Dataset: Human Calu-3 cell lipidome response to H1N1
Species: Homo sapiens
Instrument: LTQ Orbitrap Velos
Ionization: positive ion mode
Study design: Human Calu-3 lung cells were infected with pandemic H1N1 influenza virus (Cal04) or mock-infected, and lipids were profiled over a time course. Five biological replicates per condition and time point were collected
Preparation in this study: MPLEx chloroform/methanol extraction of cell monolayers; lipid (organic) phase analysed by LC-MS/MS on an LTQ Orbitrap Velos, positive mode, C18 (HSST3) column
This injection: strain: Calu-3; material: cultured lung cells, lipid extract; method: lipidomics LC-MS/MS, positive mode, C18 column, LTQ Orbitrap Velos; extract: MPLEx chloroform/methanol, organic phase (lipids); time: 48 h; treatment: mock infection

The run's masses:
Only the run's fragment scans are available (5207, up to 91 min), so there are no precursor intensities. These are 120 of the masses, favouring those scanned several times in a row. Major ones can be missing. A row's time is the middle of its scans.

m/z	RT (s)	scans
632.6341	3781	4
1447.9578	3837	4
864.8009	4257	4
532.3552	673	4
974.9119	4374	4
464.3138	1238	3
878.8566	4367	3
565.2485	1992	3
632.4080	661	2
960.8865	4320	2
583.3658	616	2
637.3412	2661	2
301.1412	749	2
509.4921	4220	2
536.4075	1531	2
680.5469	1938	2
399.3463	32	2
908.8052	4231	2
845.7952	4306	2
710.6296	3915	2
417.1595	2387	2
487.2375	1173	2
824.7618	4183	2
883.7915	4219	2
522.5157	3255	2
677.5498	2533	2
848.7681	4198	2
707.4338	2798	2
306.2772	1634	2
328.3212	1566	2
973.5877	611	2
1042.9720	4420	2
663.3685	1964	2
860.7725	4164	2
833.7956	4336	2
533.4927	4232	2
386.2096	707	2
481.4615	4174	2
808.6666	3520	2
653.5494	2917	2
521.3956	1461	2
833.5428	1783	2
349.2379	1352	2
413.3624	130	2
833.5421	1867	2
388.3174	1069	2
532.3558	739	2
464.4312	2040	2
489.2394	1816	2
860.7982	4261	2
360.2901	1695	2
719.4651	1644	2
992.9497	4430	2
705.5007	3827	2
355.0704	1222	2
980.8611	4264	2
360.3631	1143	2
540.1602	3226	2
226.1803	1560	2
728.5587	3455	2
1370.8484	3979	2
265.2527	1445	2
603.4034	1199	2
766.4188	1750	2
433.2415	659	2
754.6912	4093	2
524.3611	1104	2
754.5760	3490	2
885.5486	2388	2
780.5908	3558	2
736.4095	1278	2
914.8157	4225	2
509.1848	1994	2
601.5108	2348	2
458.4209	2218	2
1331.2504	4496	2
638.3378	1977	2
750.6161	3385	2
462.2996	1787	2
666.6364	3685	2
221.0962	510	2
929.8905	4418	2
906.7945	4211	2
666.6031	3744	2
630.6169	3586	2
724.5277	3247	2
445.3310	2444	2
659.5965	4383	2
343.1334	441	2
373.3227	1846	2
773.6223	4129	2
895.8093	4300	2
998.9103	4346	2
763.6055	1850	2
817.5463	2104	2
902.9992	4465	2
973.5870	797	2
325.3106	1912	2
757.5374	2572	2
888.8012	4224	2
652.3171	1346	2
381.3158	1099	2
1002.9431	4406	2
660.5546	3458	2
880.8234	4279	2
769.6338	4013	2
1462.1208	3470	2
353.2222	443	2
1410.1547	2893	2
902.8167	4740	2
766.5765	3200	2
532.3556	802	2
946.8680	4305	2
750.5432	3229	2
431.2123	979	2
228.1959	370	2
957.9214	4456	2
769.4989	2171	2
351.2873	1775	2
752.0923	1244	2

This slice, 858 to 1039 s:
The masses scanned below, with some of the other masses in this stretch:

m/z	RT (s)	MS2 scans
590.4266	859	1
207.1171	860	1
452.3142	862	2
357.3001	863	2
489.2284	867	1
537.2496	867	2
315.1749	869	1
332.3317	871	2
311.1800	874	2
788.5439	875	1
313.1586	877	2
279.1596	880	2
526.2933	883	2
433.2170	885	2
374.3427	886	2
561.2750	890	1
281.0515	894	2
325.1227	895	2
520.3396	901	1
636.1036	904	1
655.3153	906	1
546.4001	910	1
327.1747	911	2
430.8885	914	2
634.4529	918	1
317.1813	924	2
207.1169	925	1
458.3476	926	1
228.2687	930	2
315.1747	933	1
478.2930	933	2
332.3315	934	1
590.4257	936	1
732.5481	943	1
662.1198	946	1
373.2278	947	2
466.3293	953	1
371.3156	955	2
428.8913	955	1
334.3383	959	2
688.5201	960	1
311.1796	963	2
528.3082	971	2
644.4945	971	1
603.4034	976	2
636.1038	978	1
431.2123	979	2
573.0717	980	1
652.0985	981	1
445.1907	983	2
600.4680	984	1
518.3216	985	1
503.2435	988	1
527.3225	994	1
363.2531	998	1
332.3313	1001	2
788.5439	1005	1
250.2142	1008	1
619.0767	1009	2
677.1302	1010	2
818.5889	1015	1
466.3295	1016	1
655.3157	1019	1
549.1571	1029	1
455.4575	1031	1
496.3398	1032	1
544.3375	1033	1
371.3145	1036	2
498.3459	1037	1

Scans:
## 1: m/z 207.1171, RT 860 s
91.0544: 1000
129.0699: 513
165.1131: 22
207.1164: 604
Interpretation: Composition C16H15+; not identified further. Confidence 0.99.
Peaks: m/z 91.0544 C7H7+ (loss of C9H8); m/z 129.0699 C10H9+ (loss of C6H6); m/z 207.1164 C16H15+ (precursor)

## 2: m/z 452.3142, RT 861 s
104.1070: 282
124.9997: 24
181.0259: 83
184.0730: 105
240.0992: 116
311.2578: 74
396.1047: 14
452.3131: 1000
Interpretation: C22H47NO6P+; most likely C22H46NO6P as [M+H]+. No structure assigned. Confidence 0.92.
Peaks: m/z 104.1070 C5H14NO+; m/z 124.9997 C2H6O4P+; m/z 181.0259 C5H10O5P+; m/z 184.0730 C5H15NO4P+; m/z 240.0992 C8H19NO5P+; m/z 311.2578 C19H35O3+; m/z 452.3131 C22H47NO6P+ (precursor)

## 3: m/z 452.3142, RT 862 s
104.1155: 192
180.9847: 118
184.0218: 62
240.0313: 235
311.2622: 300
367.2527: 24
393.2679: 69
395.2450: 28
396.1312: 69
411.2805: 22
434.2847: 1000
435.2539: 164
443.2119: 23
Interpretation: Composition C22H47NO6P+; not identified further. This scan alone may not settle the call.

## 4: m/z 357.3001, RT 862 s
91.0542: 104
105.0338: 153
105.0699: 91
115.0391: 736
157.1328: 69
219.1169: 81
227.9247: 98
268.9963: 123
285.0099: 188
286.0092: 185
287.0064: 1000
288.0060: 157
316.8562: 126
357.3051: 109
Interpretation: C21H41O4+; most likely C21H40O4 as [M+H]+. No structure assigned. Much of the strong signal is not assigned to this ion.

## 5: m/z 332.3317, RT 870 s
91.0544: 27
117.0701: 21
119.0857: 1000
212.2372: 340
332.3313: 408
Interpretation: Composition C23H42N+; not identified further. Confidence 1.00. Class: Benzene and substituted derivatives.
Peaks: m/z 119.0857 C9H11+; m/z 212.2372 C14H30N+ (loss of C9H12); m/z 332.3313 C23H42N+ (precursor)

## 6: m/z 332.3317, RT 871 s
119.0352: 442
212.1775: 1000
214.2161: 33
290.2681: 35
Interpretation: Best ion formula, uncertain: C23H42N+.

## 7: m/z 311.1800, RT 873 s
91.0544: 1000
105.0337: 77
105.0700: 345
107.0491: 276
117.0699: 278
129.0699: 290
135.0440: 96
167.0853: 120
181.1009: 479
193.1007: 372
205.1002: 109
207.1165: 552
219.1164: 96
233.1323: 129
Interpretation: Best ion formula, uncertain: C24H23+. Confidence 0.50.
Peaks: m/z 91.0544 C7H7+; m/z 105.0700 C8H9+; m/z 117.0699 C9H9+ (loss of C15H14); m/z 129.0699 C10H9+ (loss of C14H14); m/z 167.0853 C13H11+ (loss of C11H12); m/z 181.1009 C14H13+ (loss of C10H10); m/z 193.1007 C15H13+ (loss of C9H10); m/z 205.1002 C16H13+ (loss of C8H10); m/z 207.1165 C16H15+ (loss of C8H8); m/z 219.1164 C17H15+ (loss of C7H8); m/z 233.1323 C18H17+ (loss of C6H6)

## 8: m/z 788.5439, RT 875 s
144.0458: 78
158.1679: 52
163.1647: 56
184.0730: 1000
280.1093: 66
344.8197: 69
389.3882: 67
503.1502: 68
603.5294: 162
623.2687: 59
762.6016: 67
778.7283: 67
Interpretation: Best ion formula, uncertain: C42H79NO10P+. Confidence 0.81. Class: Glycerophospholipids.
Peaks: m/z 184.0730 C5H15NO4P+; m/z 280.1093 C14H19NO3P+

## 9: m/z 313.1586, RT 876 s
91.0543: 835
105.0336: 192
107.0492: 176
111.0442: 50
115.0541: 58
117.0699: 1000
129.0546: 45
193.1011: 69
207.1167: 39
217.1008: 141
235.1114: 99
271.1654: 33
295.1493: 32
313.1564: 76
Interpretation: C23H21O+; most likely C23H20O as [M+H]+. No structure assigned. This scan alone may not settle the call. Confidence 0.73.
Peaks: m/z 91.0543 C7H7+; m/z 105.0336 C7H5O+; m/z 107.0492 C7H7O+; m/z 115.0541 C9H7+ (loss of C14H14O); m/z 117.0699 C9H9+ (loss of C14H12O); m/z 193.1011 C15H13+ (loss of C8H8O); m/z 217.1008 C17H13+ (loss of C6H8O); m/z 235.1114 C17H15O+ (loss of C6H6); m/z 313.1564 C23H21O+ (precursor)

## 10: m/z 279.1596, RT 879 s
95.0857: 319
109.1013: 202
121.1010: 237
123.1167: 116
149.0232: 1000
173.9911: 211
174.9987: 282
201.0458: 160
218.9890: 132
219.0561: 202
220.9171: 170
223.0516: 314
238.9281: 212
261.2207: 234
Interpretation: C16H23O4+; most likely C16H22O4 as [M+H]+. No structure assigned.

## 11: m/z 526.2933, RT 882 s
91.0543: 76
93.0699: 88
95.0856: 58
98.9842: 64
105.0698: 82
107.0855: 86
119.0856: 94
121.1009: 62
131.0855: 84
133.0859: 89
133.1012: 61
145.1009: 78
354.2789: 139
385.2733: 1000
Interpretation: Fragments are those of a lysophosphatidylethanolamine. Mass fits LPE 22:6, C27H44NO7P, as [M+H]+.
Peaks: m/z 91.0543 C7H7+; m/z 93.0699 C7H9+; m/z 95.0856 C7H11+; m/z 98.9842 H4O4P+; m/z 105.0698 C8H9+; m/z 107.0855 C8H11+; m/z 119.0856 C9H11+; m/z 121.1009 C9H13+; m/z 131.0855 C10H11+; m/z 133.1012 C10H13+; m/z 145.1009 C11H13+; m/z 354.2789 C24H36NO+ (loss of C3H9O6P); m/z 385.2733 C25H37O3+ (loss of C2H8NO4P)

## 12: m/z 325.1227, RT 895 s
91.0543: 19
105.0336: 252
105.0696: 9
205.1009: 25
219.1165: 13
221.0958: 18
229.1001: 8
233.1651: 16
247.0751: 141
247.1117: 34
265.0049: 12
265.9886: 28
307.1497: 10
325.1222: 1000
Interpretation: C23H17O2+; most likely C23H16O2 as [M+H]+. No structure assigned. Confidence 0.95.
Peaks: m/z 91.0543 C7H7+; m/z 105.0336 C7H5O+; m/z 205.1009 C16H13+ (loss of C7H4O2); m/z 221.0958 C16H13O+ (loss of C7H4O); m/z 247.0751 C17H11O2+ (loss of C6H6); m/z 325.1222 C23H17O2+ (precursor)

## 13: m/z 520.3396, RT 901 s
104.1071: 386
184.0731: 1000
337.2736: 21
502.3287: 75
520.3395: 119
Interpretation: LPC 18:2, C26H50NO7P, [M+H]+; lysophosphatidylcholine by its class-specific fragments.
Peaks: m/z 104.1071 C5H14NO+; m/z 184.0731 C5H15NO4P+; m/z 502.3287 C26H49NO6P+ (loss of H2O); m/z 520.3395 C26H51NO7P+ (precursor)

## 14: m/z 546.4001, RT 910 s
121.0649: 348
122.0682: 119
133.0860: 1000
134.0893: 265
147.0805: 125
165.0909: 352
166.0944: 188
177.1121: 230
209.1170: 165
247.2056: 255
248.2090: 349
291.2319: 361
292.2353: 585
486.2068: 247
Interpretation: C29H56NO8+; most likely C29H52O8 as [M+NH4]+. No structure assigned. Confidence 0.94.
Ranked candidates for C29H52O8 [M+NH4]+: CCCCCCCCCc1ccc(OCCOCCOCCOCCOCCOCCOCCO)cc1: 35%; CCCCCCC(C)(C)c1ccc(OCCOCCOCCOCCOCCOCCOCCO)cc1: 15%; something else: 50%
Peaks: m/z 121.0649 C8H9O+; m/z 147.0805 C10H11O+; m/z 165.0909 C10H13O2+; m/z 209.1170 C12H17O3+; m/z 247.2056 C17H27O+; m/z 291.2319 C19H31O2+

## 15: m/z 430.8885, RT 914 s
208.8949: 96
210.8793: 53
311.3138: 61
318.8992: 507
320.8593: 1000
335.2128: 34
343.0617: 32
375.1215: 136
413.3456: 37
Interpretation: Likely inorganic or metal-containing ion. This scan alone may not settle the call. Confidence 0.78.

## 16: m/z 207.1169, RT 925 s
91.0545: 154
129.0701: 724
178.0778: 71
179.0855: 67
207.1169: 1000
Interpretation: Composition C16H15+; not identified further. Confidence 1.00.
Peaks: m/z 91.0545 C7H7+ (loss of C9H8); m/z 129.0701 C10H9+ (loss of C6H6); m/z 179.0855 C14H11+ (loss of C2H4); m/z 207.1169 C16H15+ (precursor)

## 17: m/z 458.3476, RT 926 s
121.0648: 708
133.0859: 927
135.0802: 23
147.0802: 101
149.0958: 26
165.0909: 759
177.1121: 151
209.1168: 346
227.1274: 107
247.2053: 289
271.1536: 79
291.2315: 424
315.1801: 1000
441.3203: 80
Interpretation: C25H48NO6+; most likely C25H44O6 as [M+NH4]+. No structure assigned. Confidence 1.00.
Ranked candidates for C25H44O6 [M+NH4]+: CCCCCCC(C)(C)c1ccc(OCCOCCOCCOCCOCCO)cc1: 43%; CCCCCCCCCc1ccc(OCCOCCOCCOCCOCCO)cc1: 11%; CCCCCC(C)(CC)c1ccc(OCCOCCOCCOCCOCCO)cc1: 4%; CCC(C)CCC(CC)c1ccc(OCCOCCOCCOCCOCCO)cc1: 4%; something else: 38%
Peaks: m/z 121.0648 C8H9O+; m/z 147.0802 C10H11O+; m/z 165.0909 C10H13O2+; m/z 209.1168 C12H17O3+; m/z 227.1274 C12H19O4+; m/z 247.2053 C17H27O+; m/z 271.1536 C14H23O5+ (loss of C11H25NO); m/z 315.1801 C16H27O6+ (loss of C9H21N); m/z 441.3203 C25H45O6+ (loss of NH3)

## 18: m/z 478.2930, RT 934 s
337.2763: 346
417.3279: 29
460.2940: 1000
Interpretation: Fragments are those of a lysophosphatidylethanolamine. Mass fits LPE 18:2, C23H44NO7P, as [M+H]+.

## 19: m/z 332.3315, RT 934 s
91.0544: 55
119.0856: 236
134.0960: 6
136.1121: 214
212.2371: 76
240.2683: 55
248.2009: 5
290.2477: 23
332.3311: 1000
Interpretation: Composition C23H42N+; not identified further. Confidence 1.00.
Peaks: m/z 91.0544 C7H7+; m/z 119.0856 C9H11+; m/z 136.1121 C9H14N+ (loss of C14H28); m/z 212.2371 C14H30N+ (loss of C9H12); m/z 240.2683 C16H34N+ (loss of C7H8); m/z 332.3311 C23H42N+ (precursor)

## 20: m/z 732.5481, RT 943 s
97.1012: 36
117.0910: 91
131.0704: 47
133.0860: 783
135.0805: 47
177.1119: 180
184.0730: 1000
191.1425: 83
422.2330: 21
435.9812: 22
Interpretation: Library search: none. No confident formula. Low-mass fragments fit 133.0860 C6H13O3+, 117.0910 C6H13O2+. Commonly read as 133.0860 (polyethylene glycol unit), though other structures fit.

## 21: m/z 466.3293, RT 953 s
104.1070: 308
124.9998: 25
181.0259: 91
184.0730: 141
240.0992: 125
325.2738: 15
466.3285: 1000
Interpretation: C23H49NO6P+; most likely C23H48NO6P as [M+H]+. No structure assigned. Confidence 0.97. Class: Glycerophospholipids.
Peaks: m/z 104.1070 C5H14NO+; m/z 124.9998 C2H6O4P+; m/z 181.0259 C5H10O5P+; m/z 184.0730 C5H15NO4P+; m/z 240.0992 C8H19NO5P+; m/z 325.2738 C20H37O3+; m/z 466.3285 C23H49NO6P+ (precursor)

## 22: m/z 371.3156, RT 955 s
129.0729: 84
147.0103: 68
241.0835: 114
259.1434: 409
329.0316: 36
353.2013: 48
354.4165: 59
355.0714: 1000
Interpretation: Composition C22H43O4+; not identified further. This scan alone may not settle the call. Much of the strong signal is not assigned to this ion.

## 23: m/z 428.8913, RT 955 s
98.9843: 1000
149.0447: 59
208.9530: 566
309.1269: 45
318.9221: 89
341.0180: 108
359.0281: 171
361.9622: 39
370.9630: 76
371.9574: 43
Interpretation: Composition C9H16Cl6O4P+; not identified further.

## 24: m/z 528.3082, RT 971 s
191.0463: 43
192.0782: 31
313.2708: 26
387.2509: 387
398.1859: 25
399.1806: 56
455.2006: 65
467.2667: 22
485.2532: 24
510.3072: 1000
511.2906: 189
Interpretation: Composition C27H47NO7P+; not identified further. This scan alone may not settle the call. Much of the strong signal is not assigned to this ion.

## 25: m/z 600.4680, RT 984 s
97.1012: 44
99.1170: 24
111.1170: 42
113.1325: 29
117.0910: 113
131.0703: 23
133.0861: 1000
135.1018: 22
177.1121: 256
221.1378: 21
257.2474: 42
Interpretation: Polidocanol, CCCCCCCCCCCCOCCOCCOCCOCCOCCOCCOCCOCCOCCO or a close isomer (C30H62O10, [M+NH4]+). Confidence 0.91.
Peaks: m/z 97.1012 C7H13+; m/z 111.1170 C8H15+; m/z 117.0910 C6H13O2+; m/z 133.0861 C6H13O3+; m/z 177.1121 C8H17O4+; m/z 257.2474 C16H33O2+

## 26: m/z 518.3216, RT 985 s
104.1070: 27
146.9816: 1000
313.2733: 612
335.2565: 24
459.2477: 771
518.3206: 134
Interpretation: C24H50NNaO7P+; most likely C24H50NO7P as [M+Na]+. No structure assigned. Confidence 1.00. Class: Glycerophospholipids.
Peaks: m/z 146.9816 C2H5NaO4P+; m/z 313.2733 C19H37O3+; m/z 459.2477 C21H41NaO7P+ (loss of C3H9N); m/z 518.3206 C24H50NNaO7P+ (precursor)

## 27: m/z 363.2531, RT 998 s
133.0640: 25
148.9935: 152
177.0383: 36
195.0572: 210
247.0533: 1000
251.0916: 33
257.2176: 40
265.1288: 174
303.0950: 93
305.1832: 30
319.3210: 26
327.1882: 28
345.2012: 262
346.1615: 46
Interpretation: Best ion formula, uncertain: C22H35O4+. Much of the strong signal is not assigned to this ion.

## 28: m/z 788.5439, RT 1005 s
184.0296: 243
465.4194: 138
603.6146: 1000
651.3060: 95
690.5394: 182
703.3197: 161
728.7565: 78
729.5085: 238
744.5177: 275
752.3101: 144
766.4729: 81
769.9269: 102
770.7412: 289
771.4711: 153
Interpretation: Best ion formula, uncertain: C42H79NO10P+.

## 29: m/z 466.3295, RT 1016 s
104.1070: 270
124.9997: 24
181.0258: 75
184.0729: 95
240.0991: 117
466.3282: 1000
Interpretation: C23H49NO6P+; most likely C23H48NO6P as [M+H]+. No structure assigned. Confidence 0.96.
Peaks: m/z 104.1070 C5H14NO+; m/z 124.9997 C2H6O4P+; m/z 181.0258 C5H10O5P+; m/z 184.0729 C5H15NO4P+; m/z 240.0991 C8H19NO5P+; m/z 466.3282 C23H49NO6P+ (precursor)

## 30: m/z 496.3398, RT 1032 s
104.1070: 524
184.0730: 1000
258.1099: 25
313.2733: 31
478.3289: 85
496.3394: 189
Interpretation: LPC 16:0, C24H50NO7P, [M+H]+; lysophosphatidylcholine by its class-specific fragments.
Peaks: m/z 104.1070 C5H14NO+; m/z 184.0730 C5H15NO4P+; m/z 478.3289 C24H49NO6P+ (loss of H2O); m/z 496.3394 C24H51NO7P+ (precursor)

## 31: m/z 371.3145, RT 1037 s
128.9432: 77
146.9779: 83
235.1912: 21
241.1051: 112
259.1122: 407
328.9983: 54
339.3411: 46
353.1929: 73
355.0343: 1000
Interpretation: Composition C22H43O4+; not identified further. This scan alone may not settle the call. Much of the strong signal is not assigned to this ion.

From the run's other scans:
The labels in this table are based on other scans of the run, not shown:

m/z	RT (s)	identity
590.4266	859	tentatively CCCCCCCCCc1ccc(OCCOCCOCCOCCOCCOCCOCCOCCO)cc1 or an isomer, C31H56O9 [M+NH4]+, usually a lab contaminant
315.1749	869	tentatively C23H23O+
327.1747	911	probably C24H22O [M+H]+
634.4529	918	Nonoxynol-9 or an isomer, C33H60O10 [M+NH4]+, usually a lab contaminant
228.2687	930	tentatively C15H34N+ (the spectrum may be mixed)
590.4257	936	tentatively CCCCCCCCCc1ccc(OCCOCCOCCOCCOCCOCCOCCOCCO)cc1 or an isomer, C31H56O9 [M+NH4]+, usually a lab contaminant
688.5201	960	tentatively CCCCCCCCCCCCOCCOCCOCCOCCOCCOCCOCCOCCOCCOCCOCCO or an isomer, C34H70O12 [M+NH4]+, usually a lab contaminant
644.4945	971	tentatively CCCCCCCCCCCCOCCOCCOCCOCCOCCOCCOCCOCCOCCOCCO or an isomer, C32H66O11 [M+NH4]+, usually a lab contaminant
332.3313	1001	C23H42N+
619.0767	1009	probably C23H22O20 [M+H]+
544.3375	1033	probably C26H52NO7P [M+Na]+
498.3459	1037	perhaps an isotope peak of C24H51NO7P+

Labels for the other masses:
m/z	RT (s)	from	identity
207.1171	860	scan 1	C16H15+
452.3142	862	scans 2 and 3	probably C22H46NO6P [M+H]+
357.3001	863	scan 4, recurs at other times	probably C21H40O4 [M+H]+ (the spectrum may be mixed) (perhaps background, or a peak's tail)
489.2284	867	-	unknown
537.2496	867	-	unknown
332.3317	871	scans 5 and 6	C23H42N+
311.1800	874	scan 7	tentatively C24H23+
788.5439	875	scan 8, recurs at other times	tentatively C42H79NO10P+ (perhaps background, or a peak's tail)
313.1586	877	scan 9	probably C23H20O [M+H]+
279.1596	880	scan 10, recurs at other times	probably C16H22O4 [M+H]+ (perhaps background, or a peak's tail)
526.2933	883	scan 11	LPE 22:6, C27H44NO7P [M+H]+
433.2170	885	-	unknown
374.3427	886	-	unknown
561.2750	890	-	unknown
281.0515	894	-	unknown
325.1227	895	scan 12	probably C23H16O2 [M+H]+
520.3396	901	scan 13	LPC 18:2, C26H50NO7P [M+H]+
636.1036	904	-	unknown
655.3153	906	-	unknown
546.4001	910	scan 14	probably C29H52O8 [M+NH4]+
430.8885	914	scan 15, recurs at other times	probably an inorganic or metal-containing ion (perhaps background, or a peak's tail)
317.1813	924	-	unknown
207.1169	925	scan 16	C16H15+
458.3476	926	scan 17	probably C25H44O6 [M+NH4]+
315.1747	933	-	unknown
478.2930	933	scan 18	LPE 18:2, C23H44NO7P [M+H]+
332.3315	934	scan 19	C23H42N+
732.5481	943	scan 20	unknown
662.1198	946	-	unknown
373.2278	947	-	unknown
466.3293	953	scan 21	probably C23H48NO6P [M+H]+
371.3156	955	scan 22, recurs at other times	probably C22H43O4+ (the spectrum may be mixed) (perhaps background, or a peak's tail)
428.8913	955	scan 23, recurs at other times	probably C9H16Cl6O4P+ (perhaps background, or a peak's tail)
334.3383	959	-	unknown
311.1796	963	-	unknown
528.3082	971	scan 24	probably C27H47NO7P+ (the spectrum may be mixed)
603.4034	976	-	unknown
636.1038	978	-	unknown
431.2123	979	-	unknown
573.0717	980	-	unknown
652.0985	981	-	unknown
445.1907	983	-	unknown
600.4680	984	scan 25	Polidocanol or an isomer, C30H62O10 [M+NH4]+, usually a lab contaminant
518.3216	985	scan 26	probably C24H50NO7P [M+Na]+
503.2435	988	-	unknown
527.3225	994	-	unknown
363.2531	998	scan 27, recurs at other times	tentatively C22H35O4+ (the spectrum may be mixed) (perhaps background, or a peak's tail)
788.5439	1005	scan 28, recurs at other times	tentatively C42H79NO10P+ (perhaps background, or a peak's tail)
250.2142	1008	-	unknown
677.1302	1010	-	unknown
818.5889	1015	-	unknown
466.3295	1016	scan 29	probably C23H48NO6P [M+H]+
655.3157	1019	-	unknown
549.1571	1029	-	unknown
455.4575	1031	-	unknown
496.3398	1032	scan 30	LPC 16:0, C24H50NO7P [M+H]+
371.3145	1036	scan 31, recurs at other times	probably C22H43O4+ (the spectrum may be mixed) (perhaps background, or a peak's tail)